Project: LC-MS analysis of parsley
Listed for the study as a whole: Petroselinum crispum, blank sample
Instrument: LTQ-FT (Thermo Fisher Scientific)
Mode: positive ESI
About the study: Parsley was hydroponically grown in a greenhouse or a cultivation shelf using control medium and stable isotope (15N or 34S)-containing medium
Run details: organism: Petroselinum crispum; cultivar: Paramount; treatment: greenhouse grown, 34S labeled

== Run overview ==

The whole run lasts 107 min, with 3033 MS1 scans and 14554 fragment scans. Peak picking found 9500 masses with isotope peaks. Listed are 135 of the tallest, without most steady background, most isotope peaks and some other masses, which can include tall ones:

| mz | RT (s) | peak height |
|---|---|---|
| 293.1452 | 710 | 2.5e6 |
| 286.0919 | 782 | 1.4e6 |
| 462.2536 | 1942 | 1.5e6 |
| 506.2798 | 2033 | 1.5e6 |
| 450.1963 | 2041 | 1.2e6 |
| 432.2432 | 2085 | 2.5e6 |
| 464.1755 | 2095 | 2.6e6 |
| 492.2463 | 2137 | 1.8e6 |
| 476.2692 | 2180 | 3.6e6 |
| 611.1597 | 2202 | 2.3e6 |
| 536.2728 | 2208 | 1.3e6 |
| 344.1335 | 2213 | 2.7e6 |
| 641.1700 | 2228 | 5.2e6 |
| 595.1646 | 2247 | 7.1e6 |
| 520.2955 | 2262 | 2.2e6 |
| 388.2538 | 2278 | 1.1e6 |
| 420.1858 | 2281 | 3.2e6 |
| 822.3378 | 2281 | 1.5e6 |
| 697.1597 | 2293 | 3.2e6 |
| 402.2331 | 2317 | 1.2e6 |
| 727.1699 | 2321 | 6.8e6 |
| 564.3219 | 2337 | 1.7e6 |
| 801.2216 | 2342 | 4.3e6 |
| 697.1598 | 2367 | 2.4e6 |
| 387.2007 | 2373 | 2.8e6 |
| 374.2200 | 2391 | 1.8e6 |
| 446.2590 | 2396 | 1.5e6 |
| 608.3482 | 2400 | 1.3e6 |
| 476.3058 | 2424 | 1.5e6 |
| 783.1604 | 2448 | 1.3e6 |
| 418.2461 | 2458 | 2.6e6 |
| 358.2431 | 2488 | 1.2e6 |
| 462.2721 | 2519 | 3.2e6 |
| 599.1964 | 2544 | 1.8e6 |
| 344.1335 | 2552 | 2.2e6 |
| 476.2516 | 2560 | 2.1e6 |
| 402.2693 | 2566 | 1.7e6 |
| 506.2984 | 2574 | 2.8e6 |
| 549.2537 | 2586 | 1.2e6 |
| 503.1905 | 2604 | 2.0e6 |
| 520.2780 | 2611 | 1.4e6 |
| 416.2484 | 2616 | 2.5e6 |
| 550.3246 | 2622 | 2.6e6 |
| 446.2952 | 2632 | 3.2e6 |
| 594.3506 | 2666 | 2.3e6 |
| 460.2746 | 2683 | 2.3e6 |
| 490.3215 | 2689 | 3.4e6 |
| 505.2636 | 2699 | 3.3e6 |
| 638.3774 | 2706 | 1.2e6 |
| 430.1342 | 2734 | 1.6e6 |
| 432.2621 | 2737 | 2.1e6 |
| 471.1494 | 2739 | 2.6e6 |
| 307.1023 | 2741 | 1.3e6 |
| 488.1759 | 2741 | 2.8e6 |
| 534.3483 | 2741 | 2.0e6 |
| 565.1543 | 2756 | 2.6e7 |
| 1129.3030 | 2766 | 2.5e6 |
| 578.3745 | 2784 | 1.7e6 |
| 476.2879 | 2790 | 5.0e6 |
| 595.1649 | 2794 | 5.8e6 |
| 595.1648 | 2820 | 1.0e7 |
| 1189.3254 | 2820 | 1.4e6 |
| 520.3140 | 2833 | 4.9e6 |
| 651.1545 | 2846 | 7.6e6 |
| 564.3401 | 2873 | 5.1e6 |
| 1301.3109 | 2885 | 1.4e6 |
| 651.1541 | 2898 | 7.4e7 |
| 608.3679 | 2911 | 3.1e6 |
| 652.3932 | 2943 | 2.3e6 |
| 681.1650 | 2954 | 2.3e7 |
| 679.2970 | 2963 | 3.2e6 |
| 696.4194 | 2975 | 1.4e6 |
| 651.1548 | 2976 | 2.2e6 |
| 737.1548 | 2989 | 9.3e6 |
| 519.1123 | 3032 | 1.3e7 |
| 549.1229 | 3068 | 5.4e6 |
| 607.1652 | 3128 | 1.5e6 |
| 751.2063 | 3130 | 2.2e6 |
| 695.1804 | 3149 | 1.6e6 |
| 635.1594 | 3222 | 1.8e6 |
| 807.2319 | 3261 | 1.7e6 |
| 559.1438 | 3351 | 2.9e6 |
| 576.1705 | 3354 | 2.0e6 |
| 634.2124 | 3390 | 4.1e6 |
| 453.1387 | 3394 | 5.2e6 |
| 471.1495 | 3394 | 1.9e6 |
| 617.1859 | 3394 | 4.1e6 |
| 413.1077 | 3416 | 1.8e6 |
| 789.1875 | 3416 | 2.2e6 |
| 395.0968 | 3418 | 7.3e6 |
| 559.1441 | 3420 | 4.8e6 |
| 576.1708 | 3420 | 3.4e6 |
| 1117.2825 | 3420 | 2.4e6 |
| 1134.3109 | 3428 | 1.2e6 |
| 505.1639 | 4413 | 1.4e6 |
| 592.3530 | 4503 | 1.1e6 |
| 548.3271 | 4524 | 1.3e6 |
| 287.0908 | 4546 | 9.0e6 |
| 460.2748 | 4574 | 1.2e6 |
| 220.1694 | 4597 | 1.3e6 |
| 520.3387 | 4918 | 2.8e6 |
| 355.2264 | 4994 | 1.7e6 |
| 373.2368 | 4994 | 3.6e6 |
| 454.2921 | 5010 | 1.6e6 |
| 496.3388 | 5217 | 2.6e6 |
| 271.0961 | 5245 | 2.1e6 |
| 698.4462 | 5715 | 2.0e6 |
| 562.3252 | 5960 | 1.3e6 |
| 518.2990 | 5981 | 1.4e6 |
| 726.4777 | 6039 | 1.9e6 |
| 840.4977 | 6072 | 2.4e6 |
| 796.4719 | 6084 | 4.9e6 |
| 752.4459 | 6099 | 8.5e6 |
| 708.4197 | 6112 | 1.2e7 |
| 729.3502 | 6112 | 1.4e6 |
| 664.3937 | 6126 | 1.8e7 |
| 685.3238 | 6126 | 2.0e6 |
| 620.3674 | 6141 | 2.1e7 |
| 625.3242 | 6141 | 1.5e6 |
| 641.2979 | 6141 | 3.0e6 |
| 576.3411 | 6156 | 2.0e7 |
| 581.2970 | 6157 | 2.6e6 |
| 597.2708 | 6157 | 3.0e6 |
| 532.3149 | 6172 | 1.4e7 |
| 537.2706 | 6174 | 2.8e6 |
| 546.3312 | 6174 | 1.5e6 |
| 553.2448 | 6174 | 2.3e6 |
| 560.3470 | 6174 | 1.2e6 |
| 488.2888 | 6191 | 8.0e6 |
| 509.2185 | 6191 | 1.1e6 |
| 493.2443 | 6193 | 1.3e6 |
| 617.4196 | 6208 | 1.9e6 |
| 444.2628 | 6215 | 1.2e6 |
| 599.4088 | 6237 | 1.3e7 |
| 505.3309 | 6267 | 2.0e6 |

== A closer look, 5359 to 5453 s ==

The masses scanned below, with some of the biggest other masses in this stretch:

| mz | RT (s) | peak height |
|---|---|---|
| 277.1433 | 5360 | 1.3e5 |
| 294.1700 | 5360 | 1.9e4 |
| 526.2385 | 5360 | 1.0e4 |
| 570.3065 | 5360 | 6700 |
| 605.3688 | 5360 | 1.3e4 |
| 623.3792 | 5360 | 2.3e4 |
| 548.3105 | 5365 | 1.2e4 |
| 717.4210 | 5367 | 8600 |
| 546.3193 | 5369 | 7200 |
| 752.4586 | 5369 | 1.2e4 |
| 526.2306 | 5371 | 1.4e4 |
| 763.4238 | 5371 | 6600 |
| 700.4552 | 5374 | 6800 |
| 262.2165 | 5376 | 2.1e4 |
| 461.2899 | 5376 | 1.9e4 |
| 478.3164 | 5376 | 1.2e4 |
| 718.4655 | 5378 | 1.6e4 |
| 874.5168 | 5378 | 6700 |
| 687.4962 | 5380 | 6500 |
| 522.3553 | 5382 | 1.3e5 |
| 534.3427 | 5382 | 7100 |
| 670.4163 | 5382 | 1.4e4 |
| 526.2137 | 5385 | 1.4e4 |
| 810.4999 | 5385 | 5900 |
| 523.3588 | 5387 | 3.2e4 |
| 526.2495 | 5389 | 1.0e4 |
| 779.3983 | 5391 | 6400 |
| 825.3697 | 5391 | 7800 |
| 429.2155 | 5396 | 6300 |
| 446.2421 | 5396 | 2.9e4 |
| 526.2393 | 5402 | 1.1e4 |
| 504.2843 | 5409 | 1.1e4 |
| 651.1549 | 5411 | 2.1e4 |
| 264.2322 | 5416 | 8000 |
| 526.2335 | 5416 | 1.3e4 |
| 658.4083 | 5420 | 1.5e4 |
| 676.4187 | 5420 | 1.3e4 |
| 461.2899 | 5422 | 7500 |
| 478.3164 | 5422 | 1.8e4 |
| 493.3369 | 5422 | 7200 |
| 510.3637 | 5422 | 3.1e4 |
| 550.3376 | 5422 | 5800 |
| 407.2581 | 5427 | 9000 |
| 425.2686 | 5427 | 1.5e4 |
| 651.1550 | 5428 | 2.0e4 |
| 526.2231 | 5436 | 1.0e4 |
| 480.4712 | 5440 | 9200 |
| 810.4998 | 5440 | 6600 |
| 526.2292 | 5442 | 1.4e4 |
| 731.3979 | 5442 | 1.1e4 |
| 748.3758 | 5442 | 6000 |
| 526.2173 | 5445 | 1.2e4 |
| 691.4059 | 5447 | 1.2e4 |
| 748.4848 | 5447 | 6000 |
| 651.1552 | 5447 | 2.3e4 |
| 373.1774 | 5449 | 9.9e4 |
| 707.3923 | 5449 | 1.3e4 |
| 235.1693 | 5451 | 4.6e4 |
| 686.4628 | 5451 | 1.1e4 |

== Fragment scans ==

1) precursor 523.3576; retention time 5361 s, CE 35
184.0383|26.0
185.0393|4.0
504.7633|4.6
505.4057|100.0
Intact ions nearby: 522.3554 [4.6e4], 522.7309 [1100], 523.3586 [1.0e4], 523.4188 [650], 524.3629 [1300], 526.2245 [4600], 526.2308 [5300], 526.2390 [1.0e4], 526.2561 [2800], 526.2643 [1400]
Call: Best ion formula, uncertain: C26H53NO7P+. What was isolated is the M+1 isotope of that ion.

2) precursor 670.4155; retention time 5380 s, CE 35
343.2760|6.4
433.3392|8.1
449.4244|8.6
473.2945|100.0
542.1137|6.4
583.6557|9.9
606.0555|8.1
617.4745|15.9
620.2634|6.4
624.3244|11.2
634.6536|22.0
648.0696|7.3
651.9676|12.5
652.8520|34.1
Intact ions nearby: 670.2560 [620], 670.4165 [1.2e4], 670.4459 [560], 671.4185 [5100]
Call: Best ion formula, uncertain: C35H60NO11+.

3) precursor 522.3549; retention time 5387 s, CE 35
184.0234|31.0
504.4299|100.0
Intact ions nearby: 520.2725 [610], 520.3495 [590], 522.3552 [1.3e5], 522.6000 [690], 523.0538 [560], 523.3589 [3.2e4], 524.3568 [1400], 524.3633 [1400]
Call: Ion formula C26H53NO7P+; adduct and structure open. A better scan would help confirm this. Much of the strong signal is not assigned to this ion.

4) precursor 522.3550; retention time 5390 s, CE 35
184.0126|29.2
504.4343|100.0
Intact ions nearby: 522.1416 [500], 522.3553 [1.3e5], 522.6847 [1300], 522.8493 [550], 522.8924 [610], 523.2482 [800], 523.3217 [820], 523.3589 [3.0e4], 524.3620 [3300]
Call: Best ion formula, uncertain: C26H53NO7P+. Much of the strong signal is not assigned to this ion.

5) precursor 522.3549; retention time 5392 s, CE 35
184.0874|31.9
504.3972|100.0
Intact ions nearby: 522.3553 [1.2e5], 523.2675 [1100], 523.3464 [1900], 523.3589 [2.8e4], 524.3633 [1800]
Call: Ion formula C26H53NO7P+; adduct and structure open. A better scan would help confirm this. Much of the strong signal is not assigned to this ion.

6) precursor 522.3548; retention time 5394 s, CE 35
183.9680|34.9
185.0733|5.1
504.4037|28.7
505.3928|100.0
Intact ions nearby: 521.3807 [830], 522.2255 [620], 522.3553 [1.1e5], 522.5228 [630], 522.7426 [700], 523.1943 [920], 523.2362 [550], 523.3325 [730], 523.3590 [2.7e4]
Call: Ion formula C26H53NO7P+; adduct and structure open. A better scan would help confirm this. Much of the strong signal is not assigned to this ion.

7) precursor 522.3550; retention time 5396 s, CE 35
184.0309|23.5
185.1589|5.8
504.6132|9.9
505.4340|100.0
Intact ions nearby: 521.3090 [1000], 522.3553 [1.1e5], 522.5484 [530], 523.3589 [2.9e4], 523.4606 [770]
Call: Ion formula C26H53NO7P+; adduct and structure open. A better scan would help confirm this. Much of the strong signal is not assigned to this ion.

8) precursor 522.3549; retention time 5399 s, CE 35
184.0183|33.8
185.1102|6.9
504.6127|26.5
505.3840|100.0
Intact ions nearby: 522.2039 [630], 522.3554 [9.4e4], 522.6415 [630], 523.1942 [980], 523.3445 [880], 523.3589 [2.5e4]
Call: Ion formula C26H53NO7P+; adduct and structure open. A better scan would help confirm this. Much of the strong signal is not assigned to this ion.

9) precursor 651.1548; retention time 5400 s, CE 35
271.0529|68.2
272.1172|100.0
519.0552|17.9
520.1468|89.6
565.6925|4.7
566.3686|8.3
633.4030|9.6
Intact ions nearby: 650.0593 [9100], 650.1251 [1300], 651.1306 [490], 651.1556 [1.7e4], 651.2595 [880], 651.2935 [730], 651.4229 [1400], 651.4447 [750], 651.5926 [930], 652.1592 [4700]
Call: Ion formula C29H31O17+; adduct and structure open. A better scan would help confirm this.

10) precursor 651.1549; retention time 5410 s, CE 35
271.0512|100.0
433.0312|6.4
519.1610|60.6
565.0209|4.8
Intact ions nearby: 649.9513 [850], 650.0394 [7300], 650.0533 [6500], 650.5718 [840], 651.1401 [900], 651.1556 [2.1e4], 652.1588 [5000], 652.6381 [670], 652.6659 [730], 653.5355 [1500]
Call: Ion formula C29H31O17+; adduct and structure open. A better scan would help confirm this. Much of the strong signal is not assigned to this ion.

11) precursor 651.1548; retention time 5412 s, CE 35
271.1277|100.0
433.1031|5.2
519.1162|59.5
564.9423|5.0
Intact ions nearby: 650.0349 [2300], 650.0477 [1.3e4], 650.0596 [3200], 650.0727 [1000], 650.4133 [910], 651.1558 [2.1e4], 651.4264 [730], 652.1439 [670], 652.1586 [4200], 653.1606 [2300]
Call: Ion formula C29H31O17+; adduct and structure open. A better scan would help confirm this. Much of the strong signal is not assigned to this ion.

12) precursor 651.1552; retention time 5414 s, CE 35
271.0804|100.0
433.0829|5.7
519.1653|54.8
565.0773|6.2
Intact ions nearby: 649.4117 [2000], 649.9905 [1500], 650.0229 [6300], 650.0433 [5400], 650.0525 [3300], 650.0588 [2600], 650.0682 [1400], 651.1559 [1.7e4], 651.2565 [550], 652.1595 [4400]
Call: Ion formula C29H31O17+; adduct and structure open. A better scan would help confirm this.

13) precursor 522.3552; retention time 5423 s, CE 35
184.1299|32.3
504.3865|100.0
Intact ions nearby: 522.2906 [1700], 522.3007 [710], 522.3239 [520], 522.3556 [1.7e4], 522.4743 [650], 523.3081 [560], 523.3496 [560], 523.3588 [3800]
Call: Ion formula C26H53NO7P+; adduct and structure open. A better scan would help confirm this. Much of the strong signal is not assigned to this ion.

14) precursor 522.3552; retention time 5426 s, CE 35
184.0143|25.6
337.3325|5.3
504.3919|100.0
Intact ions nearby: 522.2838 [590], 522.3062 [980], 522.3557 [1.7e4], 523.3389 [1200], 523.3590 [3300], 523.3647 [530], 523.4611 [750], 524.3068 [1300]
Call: Ion formula C26H53NO7P+; adduct and structure open. A better scan would help confirm this. Much of the strong signal is not assigned to this ion.

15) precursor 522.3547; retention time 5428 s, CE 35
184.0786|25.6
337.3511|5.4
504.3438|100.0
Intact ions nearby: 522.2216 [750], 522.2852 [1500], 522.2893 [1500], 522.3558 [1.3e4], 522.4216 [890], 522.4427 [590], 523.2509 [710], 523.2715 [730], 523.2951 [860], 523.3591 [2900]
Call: Ion formula C26H53NO7P+; adduct and structure open.

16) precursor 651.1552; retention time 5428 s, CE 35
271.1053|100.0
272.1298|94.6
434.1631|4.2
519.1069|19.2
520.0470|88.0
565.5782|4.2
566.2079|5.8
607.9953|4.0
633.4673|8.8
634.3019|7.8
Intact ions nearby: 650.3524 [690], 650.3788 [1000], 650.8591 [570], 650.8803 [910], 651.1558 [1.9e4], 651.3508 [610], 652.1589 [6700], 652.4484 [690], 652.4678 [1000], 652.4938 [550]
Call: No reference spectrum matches. Tentative formulas, best first: C37H26F3N2O4S+, score 0.32.

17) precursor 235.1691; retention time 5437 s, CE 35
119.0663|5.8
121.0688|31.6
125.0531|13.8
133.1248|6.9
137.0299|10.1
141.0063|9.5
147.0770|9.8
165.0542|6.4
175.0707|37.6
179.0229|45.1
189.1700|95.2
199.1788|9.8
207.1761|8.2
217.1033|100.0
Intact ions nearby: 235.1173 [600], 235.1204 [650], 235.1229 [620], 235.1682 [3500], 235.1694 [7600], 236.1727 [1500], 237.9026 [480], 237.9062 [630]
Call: Ion formula C15H23O2+; adduct and structure open. A better scan would help confirm this. Much of the strong signal is not assigned to this ion.

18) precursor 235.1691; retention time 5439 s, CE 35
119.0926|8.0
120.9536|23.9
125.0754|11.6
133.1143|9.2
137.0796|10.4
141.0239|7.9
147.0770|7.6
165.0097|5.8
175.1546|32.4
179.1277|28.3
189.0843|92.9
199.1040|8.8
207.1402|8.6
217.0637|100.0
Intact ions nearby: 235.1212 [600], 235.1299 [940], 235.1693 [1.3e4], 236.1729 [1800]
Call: Ion formula C15H23O2+; adduct and structure open. A better scan would help confirm this. Much of the strong signal is not assigned to this ion.

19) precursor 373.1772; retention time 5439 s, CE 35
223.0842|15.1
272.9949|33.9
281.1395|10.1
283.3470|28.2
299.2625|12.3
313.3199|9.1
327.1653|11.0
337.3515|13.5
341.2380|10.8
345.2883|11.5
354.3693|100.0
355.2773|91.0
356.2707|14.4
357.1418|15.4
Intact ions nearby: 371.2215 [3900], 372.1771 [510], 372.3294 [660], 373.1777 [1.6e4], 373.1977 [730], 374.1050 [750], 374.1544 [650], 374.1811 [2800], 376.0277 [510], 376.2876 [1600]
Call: Best ion formula, uncertain: C20H30KO4+. This ion alone may not settle the call. Much of the strong signal is not assigned to this ion.

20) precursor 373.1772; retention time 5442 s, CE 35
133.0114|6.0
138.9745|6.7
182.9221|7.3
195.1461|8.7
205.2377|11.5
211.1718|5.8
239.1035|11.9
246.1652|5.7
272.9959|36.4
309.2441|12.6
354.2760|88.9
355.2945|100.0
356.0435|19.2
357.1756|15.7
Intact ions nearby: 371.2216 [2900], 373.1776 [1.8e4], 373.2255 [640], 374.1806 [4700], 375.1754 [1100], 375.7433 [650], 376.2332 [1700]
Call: Best ion formula, uncertain: C20H30KO4+. This ion alone may not settle the call. Much of the strong signal is not assigned to this ion.

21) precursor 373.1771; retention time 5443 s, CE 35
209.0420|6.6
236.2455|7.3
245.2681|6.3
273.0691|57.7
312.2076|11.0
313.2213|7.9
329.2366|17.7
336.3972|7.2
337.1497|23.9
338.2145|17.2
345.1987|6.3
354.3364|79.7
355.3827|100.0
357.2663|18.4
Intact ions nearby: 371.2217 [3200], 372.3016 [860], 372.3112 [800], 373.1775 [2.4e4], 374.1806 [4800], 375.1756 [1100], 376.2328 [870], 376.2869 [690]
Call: Best ion formula, uncertain: C20H30KO4+. This ion alone may not settle the call. Much of the strong signal is not assigned to this ion.

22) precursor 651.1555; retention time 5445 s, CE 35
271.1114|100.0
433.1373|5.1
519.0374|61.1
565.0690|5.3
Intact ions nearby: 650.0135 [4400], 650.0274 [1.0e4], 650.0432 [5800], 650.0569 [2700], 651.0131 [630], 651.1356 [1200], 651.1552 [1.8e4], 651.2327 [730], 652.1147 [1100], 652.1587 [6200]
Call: Ion formula C29H31O17+; adduct and structure open. A better scan would help confirm this.

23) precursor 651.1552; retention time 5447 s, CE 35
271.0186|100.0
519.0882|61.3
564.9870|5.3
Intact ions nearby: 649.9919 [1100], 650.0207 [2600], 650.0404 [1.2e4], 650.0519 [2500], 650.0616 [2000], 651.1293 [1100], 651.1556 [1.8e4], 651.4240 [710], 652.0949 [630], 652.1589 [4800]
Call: Ion formula C29H31O17+; adduct and structure open. A better scan would help confirm this. Much of the strong signal is not assigned to this ion.

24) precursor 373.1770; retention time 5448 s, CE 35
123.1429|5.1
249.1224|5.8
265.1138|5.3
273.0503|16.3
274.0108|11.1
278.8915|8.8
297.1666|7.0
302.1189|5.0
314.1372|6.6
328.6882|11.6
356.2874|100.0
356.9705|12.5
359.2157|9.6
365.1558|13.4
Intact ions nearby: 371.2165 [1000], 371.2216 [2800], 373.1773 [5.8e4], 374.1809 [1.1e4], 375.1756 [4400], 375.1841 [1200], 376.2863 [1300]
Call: Best ion formula, uncertain: C20H30KO4+. This ion alone may not settle the call. Much of the strong signal is not assigned to this ion.

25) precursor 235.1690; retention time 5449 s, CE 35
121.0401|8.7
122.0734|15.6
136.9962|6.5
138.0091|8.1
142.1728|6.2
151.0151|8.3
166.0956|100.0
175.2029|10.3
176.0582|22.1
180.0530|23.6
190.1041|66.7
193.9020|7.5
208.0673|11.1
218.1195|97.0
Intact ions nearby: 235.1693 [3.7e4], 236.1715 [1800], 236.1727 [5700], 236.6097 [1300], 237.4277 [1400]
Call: Best ion formula, uncertain: C15H23O2+. Much of the strong signal is not assigned to this ion.

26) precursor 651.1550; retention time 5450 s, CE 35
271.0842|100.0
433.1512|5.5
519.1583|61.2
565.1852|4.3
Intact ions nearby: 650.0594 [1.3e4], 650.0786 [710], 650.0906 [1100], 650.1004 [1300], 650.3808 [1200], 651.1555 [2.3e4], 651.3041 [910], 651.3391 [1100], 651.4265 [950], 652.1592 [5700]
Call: Ion formula C29H31O17+; adduct and structure open. A better scan would help confirm this. Much of the strong signal is not assigned to this ion.

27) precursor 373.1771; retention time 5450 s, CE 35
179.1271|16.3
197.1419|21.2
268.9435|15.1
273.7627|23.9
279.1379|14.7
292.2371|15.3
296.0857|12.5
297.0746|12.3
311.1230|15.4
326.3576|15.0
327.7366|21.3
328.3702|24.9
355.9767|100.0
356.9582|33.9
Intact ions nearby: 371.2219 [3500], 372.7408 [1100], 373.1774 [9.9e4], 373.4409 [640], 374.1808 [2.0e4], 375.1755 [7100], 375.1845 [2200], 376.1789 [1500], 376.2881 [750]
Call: Best ion formula, uncertain: C20H30KO4+. This ion alone may not settle the call. Much of the strong signal is not assigned to this ion.

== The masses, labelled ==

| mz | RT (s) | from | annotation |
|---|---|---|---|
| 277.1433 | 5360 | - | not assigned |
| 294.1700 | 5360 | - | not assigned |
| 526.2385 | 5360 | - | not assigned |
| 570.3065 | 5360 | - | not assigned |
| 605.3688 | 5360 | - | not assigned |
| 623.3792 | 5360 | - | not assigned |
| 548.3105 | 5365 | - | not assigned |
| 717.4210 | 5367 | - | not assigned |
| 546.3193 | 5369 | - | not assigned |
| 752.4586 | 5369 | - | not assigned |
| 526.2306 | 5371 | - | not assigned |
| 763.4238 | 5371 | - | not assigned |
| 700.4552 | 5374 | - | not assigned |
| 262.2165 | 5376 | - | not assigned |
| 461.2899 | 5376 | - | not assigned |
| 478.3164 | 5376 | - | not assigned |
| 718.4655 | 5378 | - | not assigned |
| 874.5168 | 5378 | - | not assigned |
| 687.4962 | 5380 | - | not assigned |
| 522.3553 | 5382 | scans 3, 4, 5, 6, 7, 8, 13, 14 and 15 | probably C26H53NO7P+ (the spectrum may be mixed) |
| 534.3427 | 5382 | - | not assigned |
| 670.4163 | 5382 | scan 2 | tentatively C35H60NO11+ |
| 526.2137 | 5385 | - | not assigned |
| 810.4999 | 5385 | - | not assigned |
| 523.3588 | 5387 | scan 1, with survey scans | probably an isotope peak of 522.3553 |
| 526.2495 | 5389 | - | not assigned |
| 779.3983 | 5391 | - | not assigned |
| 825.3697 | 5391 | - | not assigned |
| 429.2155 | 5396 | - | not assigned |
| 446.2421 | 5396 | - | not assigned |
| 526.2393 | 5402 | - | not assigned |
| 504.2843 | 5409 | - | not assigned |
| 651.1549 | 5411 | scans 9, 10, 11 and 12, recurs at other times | probably C29H31O17+ (perhaps background, or a peak's tail) |
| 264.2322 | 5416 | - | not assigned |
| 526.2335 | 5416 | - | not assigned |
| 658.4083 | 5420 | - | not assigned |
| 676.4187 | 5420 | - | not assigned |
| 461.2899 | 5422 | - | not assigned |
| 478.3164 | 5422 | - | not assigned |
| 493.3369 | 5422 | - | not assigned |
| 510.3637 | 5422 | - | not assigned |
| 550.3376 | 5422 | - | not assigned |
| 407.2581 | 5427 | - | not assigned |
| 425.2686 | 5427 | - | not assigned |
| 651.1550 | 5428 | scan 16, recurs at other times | not assigned (perhaps background, or a peak's tail) |
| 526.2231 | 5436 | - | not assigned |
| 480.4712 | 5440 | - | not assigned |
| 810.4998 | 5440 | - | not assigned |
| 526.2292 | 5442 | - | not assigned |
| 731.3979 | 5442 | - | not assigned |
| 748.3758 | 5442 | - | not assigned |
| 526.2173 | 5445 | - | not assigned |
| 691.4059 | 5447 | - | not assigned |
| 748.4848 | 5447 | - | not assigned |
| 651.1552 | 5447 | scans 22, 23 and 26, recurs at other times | probably C29H31O17+ (perhaps background, or a peak's tail) |
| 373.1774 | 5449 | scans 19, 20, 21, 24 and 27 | tentatively C20H30KO4+ (the spectrum may be mixed), which with 686.4628 and 707.3923 fits [M+K]+ of C20H30O4 |
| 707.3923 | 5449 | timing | probably [2M+K]+ of the molecule that gives 373.1774 (tentatively C20H30O4) |
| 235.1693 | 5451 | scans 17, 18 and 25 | probably C15H23O2+ (the spectrum may be mixed) |
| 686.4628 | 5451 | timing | probably [2M+NH4]+ of the molecule that gives 373.1774 (tentatively C20H30O4) |

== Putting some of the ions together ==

- At 5449 s, 3 masses probably come from one molecule, C20H30O4: 373.1774 [M+K]+, 686.4628 [2M+NH4]+ and 707.3923 [2M+K]+.